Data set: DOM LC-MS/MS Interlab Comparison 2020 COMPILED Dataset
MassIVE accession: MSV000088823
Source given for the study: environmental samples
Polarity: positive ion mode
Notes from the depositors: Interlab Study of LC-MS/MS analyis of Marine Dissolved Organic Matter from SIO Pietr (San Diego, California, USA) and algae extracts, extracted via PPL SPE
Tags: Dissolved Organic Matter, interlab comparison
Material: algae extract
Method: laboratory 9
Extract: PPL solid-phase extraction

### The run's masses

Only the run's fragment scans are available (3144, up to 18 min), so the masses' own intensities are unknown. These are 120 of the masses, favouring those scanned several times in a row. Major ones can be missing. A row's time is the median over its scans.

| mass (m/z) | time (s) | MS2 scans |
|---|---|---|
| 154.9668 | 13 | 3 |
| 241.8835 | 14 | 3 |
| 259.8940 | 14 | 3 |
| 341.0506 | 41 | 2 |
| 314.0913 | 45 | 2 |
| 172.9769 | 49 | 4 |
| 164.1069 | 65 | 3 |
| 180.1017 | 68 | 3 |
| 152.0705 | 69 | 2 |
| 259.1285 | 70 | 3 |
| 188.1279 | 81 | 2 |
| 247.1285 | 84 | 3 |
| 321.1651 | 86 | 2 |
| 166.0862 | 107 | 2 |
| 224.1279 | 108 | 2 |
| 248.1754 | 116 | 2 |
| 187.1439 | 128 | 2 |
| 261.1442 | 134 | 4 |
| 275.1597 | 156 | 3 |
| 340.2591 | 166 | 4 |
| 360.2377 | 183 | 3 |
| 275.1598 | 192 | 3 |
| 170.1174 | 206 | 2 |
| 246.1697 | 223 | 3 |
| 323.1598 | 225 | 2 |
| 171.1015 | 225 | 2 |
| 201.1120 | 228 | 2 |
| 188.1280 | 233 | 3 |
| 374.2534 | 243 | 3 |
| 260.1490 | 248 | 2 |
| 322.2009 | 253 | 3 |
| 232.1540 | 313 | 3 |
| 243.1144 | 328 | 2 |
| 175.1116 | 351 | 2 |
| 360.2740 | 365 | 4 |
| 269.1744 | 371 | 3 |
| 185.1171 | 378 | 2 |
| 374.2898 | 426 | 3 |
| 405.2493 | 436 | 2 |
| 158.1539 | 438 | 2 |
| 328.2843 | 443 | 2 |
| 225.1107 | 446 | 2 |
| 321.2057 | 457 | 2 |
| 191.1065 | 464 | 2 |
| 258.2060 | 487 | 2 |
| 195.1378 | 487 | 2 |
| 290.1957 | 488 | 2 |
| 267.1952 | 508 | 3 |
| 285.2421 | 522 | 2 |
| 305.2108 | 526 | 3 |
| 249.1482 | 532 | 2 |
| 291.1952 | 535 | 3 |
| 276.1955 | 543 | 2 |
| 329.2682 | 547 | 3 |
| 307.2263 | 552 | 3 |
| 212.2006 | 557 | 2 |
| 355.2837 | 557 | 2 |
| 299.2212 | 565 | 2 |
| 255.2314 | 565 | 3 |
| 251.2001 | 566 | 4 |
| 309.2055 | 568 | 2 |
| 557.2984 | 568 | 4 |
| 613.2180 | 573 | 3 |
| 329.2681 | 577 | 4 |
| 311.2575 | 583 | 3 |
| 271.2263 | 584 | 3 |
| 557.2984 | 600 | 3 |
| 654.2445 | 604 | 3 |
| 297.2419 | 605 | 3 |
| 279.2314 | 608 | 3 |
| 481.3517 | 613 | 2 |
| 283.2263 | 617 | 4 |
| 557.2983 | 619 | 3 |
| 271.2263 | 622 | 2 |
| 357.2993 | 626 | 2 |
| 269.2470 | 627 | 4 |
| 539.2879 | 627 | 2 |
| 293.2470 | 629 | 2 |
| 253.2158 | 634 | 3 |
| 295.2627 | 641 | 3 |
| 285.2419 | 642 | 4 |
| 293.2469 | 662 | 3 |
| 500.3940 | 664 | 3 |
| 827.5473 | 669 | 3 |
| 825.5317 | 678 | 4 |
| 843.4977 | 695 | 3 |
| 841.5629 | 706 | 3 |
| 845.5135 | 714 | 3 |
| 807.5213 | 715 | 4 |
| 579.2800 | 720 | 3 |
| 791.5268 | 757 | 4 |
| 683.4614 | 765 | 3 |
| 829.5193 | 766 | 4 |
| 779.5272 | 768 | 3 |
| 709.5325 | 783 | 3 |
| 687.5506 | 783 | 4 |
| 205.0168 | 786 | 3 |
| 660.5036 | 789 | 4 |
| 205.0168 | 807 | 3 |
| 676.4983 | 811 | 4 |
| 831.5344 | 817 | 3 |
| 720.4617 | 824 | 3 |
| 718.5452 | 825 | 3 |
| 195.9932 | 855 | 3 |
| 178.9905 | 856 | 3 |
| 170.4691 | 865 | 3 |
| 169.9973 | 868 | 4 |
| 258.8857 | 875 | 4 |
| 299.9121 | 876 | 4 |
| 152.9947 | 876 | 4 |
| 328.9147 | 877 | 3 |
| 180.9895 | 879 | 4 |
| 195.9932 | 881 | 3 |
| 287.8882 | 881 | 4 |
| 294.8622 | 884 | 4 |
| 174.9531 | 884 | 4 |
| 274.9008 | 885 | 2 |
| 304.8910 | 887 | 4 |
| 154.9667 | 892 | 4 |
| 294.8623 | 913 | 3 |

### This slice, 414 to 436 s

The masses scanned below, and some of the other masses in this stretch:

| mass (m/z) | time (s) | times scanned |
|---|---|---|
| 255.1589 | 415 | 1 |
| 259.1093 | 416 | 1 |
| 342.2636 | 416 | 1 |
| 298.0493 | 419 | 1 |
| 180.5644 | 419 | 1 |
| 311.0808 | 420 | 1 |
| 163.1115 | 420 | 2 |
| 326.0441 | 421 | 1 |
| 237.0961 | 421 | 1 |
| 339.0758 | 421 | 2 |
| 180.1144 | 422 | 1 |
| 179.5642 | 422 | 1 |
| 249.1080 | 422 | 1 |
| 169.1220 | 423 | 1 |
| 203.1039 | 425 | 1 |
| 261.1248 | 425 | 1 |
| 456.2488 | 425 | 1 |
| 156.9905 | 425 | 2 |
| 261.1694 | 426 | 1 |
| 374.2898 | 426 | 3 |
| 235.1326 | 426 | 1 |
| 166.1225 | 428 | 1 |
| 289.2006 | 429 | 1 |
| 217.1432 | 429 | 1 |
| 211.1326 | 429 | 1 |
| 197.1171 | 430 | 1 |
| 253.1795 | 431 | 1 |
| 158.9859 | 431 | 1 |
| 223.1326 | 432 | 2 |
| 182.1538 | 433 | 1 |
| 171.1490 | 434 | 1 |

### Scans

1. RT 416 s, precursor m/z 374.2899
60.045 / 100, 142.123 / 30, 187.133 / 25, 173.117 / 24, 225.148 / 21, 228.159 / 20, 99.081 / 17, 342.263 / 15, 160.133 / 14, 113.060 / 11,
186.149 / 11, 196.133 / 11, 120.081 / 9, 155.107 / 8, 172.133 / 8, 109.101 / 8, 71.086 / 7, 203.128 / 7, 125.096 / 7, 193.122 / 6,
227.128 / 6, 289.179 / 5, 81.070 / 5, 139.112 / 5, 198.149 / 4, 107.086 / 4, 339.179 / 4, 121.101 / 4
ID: Likely formula C20H39NO5 ([M+H]+, ion C20H40NO5+).
Peaks: 60.045 C2H6NO+ | 71.086 C5H11+ | 81.070 C6H9+ | 99.081 C6H11O+ | 107.086 C8H11+ | 109.101 C8H13+ | 113.060 C6H9O2+ | 120.081 C8H10N+ | 125.096 C8H13O+ | 139.112 C9H15O+ | 142.123 C8H16NO+ | 155.107 C9H15O2+ | 160.133 C8H18NO2+ | 172.133 C9H18NO2+ | 173.117 C9H17O3+ | 186.149 C10H20NO2+ | 187.133 C10H19O3+ | 193.122 C12H17O2+ | 196.133 C11H18NO2+ | 198.149 C11H20NO2+ | 203.128 C10H19O4+ | 228.159 C12H22NO3+ | 342.263 C19H36NO4+

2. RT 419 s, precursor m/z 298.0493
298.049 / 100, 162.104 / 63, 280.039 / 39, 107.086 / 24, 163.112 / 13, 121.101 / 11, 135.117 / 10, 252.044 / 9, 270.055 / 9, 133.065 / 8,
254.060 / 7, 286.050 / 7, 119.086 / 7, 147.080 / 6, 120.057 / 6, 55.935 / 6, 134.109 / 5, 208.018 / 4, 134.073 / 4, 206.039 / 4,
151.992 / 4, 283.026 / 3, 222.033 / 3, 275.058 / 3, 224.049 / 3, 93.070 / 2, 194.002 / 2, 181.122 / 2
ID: Neutral losses: H2O to 280.039, CO to 270.055, CO2 to 254.060, CH2O2 to 252.044. By mass alone: 147.080 C10H11O+, 119.086 C9H11+, 107.086 C8H11+. No formula scored well. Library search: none.

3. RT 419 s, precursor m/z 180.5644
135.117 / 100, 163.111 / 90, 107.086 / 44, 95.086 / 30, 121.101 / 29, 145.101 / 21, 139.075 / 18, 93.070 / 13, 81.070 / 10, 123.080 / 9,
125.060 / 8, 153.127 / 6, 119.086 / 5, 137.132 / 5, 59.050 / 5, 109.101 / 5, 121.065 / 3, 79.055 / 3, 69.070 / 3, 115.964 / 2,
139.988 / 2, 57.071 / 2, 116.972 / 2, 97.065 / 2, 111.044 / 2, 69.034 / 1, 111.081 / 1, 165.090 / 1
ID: No formula scored well. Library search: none.

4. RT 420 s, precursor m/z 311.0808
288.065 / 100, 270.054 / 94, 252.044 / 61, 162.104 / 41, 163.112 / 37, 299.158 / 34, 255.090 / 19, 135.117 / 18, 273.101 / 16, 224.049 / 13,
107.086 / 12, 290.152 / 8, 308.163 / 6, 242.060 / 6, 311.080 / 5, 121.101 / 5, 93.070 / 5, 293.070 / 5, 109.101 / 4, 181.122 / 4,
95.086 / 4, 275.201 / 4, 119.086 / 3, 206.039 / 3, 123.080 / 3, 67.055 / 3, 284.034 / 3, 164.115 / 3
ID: By mass alone: 163.112 C11H15O+, 135.117 C10H15+, 121.101 C9H13+, 107.086 C8H11+. No formula scored well. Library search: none.

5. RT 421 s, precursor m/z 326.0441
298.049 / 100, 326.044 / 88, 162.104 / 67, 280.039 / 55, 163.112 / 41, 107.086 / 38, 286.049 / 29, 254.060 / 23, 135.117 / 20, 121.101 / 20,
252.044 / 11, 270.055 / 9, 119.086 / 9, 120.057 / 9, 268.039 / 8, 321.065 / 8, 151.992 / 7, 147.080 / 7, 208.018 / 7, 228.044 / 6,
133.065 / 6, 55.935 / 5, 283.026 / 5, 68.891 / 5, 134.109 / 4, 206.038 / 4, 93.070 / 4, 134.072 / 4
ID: Likely iron adduct ion: FeC13H18O6+.

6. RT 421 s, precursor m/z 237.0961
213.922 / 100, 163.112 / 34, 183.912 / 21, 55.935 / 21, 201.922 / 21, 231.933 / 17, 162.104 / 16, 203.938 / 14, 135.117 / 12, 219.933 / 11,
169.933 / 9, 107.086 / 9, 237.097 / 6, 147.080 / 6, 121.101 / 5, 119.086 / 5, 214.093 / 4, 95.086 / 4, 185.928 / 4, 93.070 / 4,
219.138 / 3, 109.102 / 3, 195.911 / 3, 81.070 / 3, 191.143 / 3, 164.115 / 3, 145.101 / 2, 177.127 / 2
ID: By mass alone: 163.112 C11H15O+, 135.117 C10H15+, 121.101 C9H13+, 119.086 C9H11+, 107.086 C8H11+. No formula scored well. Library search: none.

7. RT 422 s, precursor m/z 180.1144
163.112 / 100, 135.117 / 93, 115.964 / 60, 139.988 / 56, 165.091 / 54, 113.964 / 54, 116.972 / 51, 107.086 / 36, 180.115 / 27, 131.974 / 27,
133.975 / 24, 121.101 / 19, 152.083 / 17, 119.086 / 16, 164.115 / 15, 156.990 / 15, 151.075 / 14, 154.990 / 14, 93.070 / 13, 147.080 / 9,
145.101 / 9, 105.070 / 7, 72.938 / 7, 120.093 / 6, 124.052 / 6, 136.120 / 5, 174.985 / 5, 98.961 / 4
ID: Neutral losses: C2H4 to 152.083. By mass alone: 163.112 C11H15O+, 135.117 C10H15+, 121.101 C9H13+, 119.086 C9H11+, 107.086 C8H11+, 105.070 C8H9+, 93.070 C7H9+. No formula scored well. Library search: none.

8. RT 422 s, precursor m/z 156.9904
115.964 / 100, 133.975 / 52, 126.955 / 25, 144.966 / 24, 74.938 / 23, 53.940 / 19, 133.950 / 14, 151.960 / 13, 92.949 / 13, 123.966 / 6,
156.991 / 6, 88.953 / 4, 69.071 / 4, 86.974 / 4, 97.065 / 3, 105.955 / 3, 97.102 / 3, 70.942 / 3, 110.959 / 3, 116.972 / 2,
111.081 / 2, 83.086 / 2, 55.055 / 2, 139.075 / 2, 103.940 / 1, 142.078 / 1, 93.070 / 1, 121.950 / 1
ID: Likely inorganic or metal-containing ion.

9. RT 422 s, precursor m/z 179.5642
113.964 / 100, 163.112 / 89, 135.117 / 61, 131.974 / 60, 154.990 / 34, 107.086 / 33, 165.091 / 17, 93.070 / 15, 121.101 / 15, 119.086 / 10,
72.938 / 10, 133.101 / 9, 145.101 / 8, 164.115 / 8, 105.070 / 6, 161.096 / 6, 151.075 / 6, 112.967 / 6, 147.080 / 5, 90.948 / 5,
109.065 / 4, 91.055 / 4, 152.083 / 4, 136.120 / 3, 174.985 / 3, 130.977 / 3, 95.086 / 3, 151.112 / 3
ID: No formula scored well. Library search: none.

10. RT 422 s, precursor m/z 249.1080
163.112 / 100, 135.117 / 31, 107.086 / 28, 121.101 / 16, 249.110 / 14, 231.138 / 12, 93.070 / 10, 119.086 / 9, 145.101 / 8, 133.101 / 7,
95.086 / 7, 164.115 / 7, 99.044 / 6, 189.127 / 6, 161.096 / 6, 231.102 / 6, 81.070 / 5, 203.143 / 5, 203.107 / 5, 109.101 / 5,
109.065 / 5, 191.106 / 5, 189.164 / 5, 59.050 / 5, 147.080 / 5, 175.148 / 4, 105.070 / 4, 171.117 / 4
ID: By mass alone: 163.112 C11H15O+, 135.117 C10H15+, 133.101 C10H13+, 121.101 C9H13+, 119.086 C9H11+, 109.101 C8H13+, 109.065 C7H9O+, 107.086 C8H11+, 99.044 C5H7O2+, 81.070 C6H9+. No formula scored well. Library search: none.

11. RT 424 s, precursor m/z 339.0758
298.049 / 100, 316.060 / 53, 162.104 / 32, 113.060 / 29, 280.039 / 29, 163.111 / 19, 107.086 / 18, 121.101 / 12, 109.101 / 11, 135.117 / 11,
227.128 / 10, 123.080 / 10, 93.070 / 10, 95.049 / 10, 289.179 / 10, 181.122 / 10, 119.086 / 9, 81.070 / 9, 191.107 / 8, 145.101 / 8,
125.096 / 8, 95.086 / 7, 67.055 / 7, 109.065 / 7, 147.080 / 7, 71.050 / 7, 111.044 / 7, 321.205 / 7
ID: By mass alone: 163.111 C11H15O+, 145.101 C11H13+, 135.117 C10H15+, 125.096 C8H13O+, 123.080 C8H11O+, 121.101 C9H13+, 119.086 C9H11+, 113.060 C6H9O2+, 111.044 C6H7O2+, 109.101 C8H13+, 109.065 C7H9O+, 107.086 C8H11+, 95.086 C7H11+, 95.049 C6H7O+, 93.070 C7H9+, 81.070 C6H9+, 71.050 C4H7O+, 67.055 C5H7+. No formula scored well. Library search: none.

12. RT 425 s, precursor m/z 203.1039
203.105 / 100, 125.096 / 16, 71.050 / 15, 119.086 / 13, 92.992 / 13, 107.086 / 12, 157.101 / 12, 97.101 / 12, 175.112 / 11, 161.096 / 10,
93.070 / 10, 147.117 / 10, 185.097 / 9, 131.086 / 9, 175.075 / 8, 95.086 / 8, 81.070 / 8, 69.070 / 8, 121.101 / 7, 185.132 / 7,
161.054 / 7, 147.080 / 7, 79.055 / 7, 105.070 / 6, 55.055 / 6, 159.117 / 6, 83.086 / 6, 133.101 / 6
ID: Likely formula C11H16O2 ([M+Na]+, ion C11H16NaO2+). This ion alone may not settle the call.
Peaks: 55.055 C4H7+ | 69.070 C5H9+ | 71.050 C4H7O+ | 79.055 C6H7+ | 81.070 C6H9+ | 83.086 C6H11+ | 93.070 C7H9+ | 95.086 C7H11+ | 97.101 C7H13+ | 105.070 C8H9+ | 107.086 C8H11+ | 119.086 C9H11+ | 121.101 C9H13+ | 125.096 C8H13O+ | 131.086 C10H11+ | 133.101 C10H13+ | 147.080 C10H11O+ | 161.096 C11H13O+ | 203.105 C11H16NaO2+ precursor

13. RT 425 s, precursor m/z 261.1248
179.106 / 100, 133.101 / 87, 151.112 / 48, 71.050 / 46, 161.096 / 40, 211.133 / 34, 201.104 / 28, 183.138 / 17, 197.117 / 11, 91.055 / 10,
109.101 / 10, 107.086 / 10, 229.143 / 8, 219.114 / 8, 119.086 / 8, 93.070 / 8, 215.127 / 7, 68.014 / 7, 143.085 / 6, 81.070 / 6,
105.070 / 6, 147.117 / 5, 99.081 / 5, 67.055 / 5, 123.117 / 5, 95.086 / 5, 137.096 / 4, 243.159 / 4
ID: Neutral losses: C2H4O2 to 201.104. Ranked ion formulas (unconfirmed): C12H22O4P+, score 0.67. The first would be C12H21O4P as [M+H]+. Assuming C12H22O4P+: assigned ions: 219.114 C10H20O3P+, 161.096 C11H13O+, 151.112 C10H15O+, 147.117 C11H15+, 143.085 C11H11+, 137.096 C9H13O+, 133.101 C10H13+, 123.117 C9H15+, 119.086 C9H11+, 109.101 C8H13+, 107.086 C8H11+, 105.070 C8H9+, 99.081 C6H11O+, 95.086 C7H11+, 93.070 C7H9+, 91.055 C7H7+, 81.070 C6H9+, 71.050 C4H7O+, 67.055 C5H7+. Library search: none.

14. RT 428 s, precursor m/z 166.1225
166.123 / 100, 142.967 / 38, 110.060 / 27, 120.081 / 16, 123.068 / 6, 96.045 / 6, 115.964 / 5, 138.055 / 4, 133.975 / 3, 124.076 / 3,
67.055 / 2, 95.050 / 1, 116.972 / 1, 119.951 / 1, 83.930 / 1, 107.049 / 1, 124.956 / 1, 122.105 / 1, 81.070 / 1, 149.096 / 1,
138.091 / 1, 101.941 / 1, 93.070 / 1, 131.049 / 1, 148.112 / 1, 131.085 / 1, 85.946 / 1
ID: Composition C10H16NO+; not identified further.
Peaks: 67.055 C5H7+ | 96.045 C5H6NO+ | 110.060 C6H8NO+ | 120.081 C8H10N+ | 123.068 C7H9NO+• | 124.076 C7H10NO+ | 166.123 C10H16NO+ precursor

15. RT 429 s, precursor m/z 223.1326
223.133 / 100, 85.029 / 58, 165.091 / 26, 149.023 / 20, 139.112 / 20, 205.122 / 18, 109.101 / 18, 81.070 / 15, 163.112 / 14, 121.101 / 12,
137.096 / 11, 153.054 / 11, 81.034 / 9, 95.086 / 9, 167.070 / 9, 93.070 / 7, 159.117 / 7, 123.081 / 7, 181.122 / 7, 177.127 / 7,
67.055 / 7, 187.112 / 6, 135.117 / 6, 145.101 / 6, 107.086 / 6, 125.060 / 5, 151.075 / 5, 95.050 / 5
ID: Likely formula C13H18O3 ([M+H]+, ion C13H19O3+).
Peaks: 67.055 C5H7+ | 81.034 C5H5O+ | 81.070 C6H9+ | 85.029 C4H5O2+ | 93.070 C7H9+ | 95.050 C6H7O+ | 95.086 C7H11+ | 107.086 C8H11+ | 109.101 C8H13+ | 121.101 C9H13+ | 123.081 C8H11O+ | 125.060 C7H9O2+ | 135.117 C10H15+ | 137.096 C9H13O+ | 139.112 C9H15O+ | 145.101 C11H13+ | 151.075 C9H11O2+ | 153.054 C8H9O3+ | 159.117 C12H15+ | 163.112 C11H15O+ | 165.091 C10H13O2+ | 167.070 C9H11O3+ | 177.127 C12H17O+ | 181.122 C11H17O2+ | 187.112 C13H15O+ | 205.122 C13H17O2+ | 223.133 C13H19O3+ precursor

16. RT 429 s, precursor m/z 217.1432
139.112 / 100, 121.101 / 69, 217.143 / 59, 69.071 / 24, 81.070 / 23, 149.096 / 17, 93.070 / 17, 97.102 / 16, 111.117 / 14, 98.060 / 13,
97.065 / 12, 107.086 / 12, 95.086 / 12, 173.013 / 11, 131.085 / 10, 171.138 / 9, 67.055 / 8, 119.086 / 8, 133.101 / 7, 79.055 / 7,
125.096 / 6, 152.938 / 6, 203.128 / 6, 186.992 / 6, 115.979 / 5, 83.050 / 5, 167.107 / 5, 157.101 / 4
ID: [M+H]+ of C11H20O4; best candidate, uncertain: 10-Methoxy-10-oxodecanoic acid, COC(=O)CCCCCCCCC(=O)O.
Possible structures for C11H20O4 [M+H]+ (probability): 10-Methoxy-10-oxodecanoic acid, COC(=O)CCCCCCCCC(=O)O (59%) | Undecanedioic acid, O=C(O)CCCCCCCCCC(=O)O (5%) | other (36%)
Peaks: 67.055 C5H7+ | 69.071 C5H9+ | 79.055 C6H7+ | 81.070 C6H9+ | 83.050 C5H7O+ | 93.070 C7H9+ | 95.086 C7H11+ | 97.065 C6H9O+ | 97.102 C7H13+ | 107.086 C8H11+ | 111.117 C8H15+ | 119.086 C9H11+ | 121.101 C9H13+ | 125.096 C8H13O+ | 131.085 C10H11+ | 133.101 C10H13+ | 139.112 C9H15O+ | 149.096 C10H13O+ | 167.107 C10H15O2+ | 171.138 C10H19O2+ | 203.128 C10H19O4+ | 217.143 C11H21O4+ precursor

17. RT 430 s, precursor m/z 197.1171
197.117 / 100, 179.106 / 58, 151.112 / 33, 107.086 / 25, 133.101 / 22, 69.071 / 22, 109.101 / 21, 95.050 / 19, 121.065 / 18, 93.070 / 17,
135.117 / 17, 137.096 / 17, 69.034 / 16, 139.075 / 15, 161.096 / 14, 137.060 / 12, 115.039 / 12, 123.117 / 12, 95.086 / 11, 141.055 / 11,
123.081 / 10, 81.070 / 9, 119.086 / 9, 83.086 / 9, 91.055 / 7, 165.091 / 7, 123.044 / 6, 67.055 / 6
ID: [M+H]+ of C11H16O3, probably Loliolide, CC1(C)CC(O)CC2(C)OC(=O)C=C12.
Possible structures for C11H16O3 [M+H]+ (probability): Loliolide, CC1(C)CC(O)CC2(C)OC(=O)C=C12 (80%) | other (20%)
Peaks: 67.055 C5H7+ | 69.034 C4H5O+ | 69.071 C5H9+ | 81.070 C6H9+ | 83.086 C6H11+ | 91.055 C7H7+ | 93.070 C7H9+ | 95.050 C6H7O+ | 95.086 C7H11+ | 107.086 C8H11+ | 109.101 C8H13+ | 115.039 C5H7O3+ | 119.086 C9H11+ | 121.065 C8H9O+ | 123.044 C7H7O2+ | 123.081 C8H11O+ | 123.117 C9H15+ | 133.101 C10H13+ | 135.117 C10H15+ | 137.060 C8H9O2+ | 137.096 C9H13O+ | 139.075 C8H11O2+ | 141.055 C7H9O3+ | 151.112 C10H15O+ | 161.096 C11H13O+ | 165.091 C10H13O2+ | 179.106 C11H15O2+ | 197.117 C11H17O3+ precursor

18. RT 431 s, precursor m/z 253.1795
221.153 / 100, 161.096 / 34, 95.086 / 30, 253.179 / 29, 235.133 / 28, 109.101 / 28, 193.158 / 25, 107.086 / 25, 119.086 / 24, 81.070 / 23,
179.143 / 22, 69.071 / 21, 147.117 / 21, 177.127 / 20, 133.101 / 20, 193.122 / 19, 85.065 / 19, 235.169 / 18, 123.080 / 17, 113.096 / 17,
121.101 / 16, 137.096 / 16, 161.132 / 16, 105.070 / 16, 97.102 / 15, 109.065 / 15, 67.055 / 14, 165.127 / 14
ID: Composition C15H25O3+; not identified further.
Peaks: 67.055 C5H7+ | 69.071 C5H9+ | 81.070 C6H9+ | 85.065 C5H9O+ | 95.086 C7H11+ | 97.102 C7H13+ | 105.070 C8H9+ | 107.086 C8H11+ | 109.065 C7H9O+ | 109.101 C8H13+ | 113.096 C7H13O+ | 119.086 C9H11+ | 121.101 C9H13+ | 123.080 C8H11O+ | 133.101 C10H13+ | 137.096 C9H13O+ | 147.117 C11H15+ | 161.132 C12H17+ | 165.127 C11H17O+ | 177.127 C12H17O+ | 179.143 C12H19O+ | 193.122 C12H17O2+ | 193.158 C13H21O+ | 221.153 C14H21O2+ | 235.169 C15H23O2+ | 253.179 C15H25O3+ precursor

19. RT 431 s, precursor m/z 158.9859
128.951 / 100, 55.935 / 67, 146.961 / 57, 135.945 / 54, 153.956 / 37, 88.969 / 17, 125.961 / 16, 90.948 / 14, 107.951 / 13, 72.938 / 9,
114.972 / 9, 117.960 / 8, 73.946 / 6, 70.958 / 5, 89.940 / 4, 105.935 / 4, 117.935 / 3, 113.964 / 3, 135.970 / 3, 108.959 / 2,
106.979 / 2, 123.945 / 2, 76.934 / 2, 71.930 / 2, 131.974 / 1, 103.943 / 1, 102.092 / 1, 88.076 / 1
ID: Likely inorganic or metal-containing ion.

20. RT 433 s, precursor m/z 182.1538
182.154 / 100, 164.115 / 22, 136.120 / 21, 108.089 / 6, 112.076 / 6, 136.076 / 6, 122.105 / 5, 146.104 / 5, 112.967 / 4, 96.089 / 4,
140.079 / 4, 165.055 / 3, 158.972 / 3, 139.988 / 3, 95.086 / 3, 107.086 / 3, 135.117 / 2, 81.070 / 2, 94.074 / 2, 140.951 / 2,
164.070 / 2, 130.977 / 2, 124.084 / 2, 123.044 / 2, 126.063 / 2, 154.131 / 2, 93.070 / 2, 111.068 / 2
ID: Composition C11H20NO+; not identified further. A better scan would help confirm this.

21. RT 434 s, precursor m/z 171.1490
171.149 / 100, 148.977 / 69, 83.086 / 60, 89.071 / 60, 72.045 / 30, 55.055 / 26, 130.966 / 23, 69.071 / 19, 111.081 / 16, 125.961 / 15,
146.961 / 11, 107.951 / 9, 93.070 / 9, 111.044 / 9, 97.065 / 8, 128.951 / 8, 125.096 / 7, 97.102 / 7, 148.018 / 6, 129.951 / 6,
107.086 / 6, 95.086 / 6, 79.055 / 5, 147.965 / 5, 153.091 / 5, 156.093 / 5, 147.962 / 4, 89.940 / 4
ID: Tentative composition C9H19N2O+.
Peaks: 55.055 C4H7+ | 69.071 C5H9+ | 72.045 C3H6NO+ | 79.055 C6H7+ | 83.086 C6H11+ | 89.071 C3H9N2O+ | 93.070 C7H9+ | 95.086 C7H11+ | 97.065 C6H9O+ | 97.102 C7H13+ | 107.086 C8H11+ | 111.081 C7H11O+ | 125.096 C8H13O+ | 171.149 C9H19N2O+ precursor

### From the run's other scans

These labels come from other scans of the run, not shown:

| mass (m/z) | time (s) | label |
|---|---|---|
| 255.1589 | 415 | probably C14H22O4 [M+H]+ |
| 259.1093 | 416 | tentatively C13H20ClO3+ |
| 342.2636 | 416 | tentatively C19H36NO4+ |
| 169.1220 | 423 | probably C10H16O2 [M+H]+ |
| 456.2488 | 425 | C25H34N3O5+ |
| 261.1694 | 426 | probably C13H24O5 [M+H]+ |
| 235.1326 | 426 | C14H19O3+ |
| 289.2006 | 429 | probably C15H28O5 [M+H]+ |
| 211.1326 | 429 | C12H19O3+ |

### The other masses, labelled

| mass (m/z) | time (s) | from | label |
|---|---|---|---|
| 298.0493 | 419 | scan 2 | unassigned |
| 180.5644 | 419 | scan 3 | unassigned |
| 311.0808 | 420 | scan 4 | unassigned |
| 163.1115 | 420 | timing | probably [M+H-H2O]+ of the molecule that gives 203.1039 (C11H16O2) |
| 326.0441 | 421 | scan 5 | probably an iron adduct ion |
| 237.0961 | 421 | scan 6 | unassigned |
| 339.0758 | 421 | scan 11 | unassigned |
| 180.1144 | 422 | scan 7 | unassigned |
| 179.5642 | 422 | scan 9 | unassigned |
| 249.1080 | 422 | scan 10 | unassigned |
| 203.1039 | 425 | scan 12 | probably C11H16O2 [M+Na]+ |
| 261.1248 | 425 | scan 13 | unassigned |
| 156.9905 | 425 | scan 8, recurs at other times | probably an inorganic or metal-containing ion (perhaps background, or a peak's tail) |
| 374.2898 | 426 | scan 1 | probably C20H39NO5 [M+H]+ |
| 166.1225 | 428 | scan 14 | C10H16NO+ |
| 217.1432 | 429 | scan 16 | tentatively 10-Methoxy-10-oxodecanoic acid, C11H20O4 [M+H]+, usually a lab contaminant |
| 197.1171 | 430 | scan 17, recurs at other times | likely Loliolide, C11H16O3 [M+H]+ (perhaps background, or a peak's tail) |
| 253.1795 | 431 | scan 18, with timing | probably [M+H-2H2O]+ of the molecule that gives 289.2006 (C15H28O5) |
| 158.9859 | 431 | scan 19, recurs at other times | probably an inorganic or metal-containing ion (perhaps background, or a peak's tail) |
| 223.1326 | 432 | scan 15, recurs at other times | probably C13H18O3 [M+H]+ (perhaps background, or a peak's tail) |
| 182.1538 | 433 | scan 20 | probably C11H20NO+ |
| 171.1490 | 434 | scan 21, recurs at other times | tentatively C9H19N2O+ (perhaps background, or a peak's tail) |

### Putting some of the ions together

- At 425 s, 2 masses probably come from one molecule, C11H16O2: 203.1039 [M+Na]+ and 163.1115 [M+H-H2O]+.
- At 429 s, 2 masses probably come from one molecule, C15H28O5: 289.2006 [M+H]+ and 253.1795 [M+H-2H2O]+.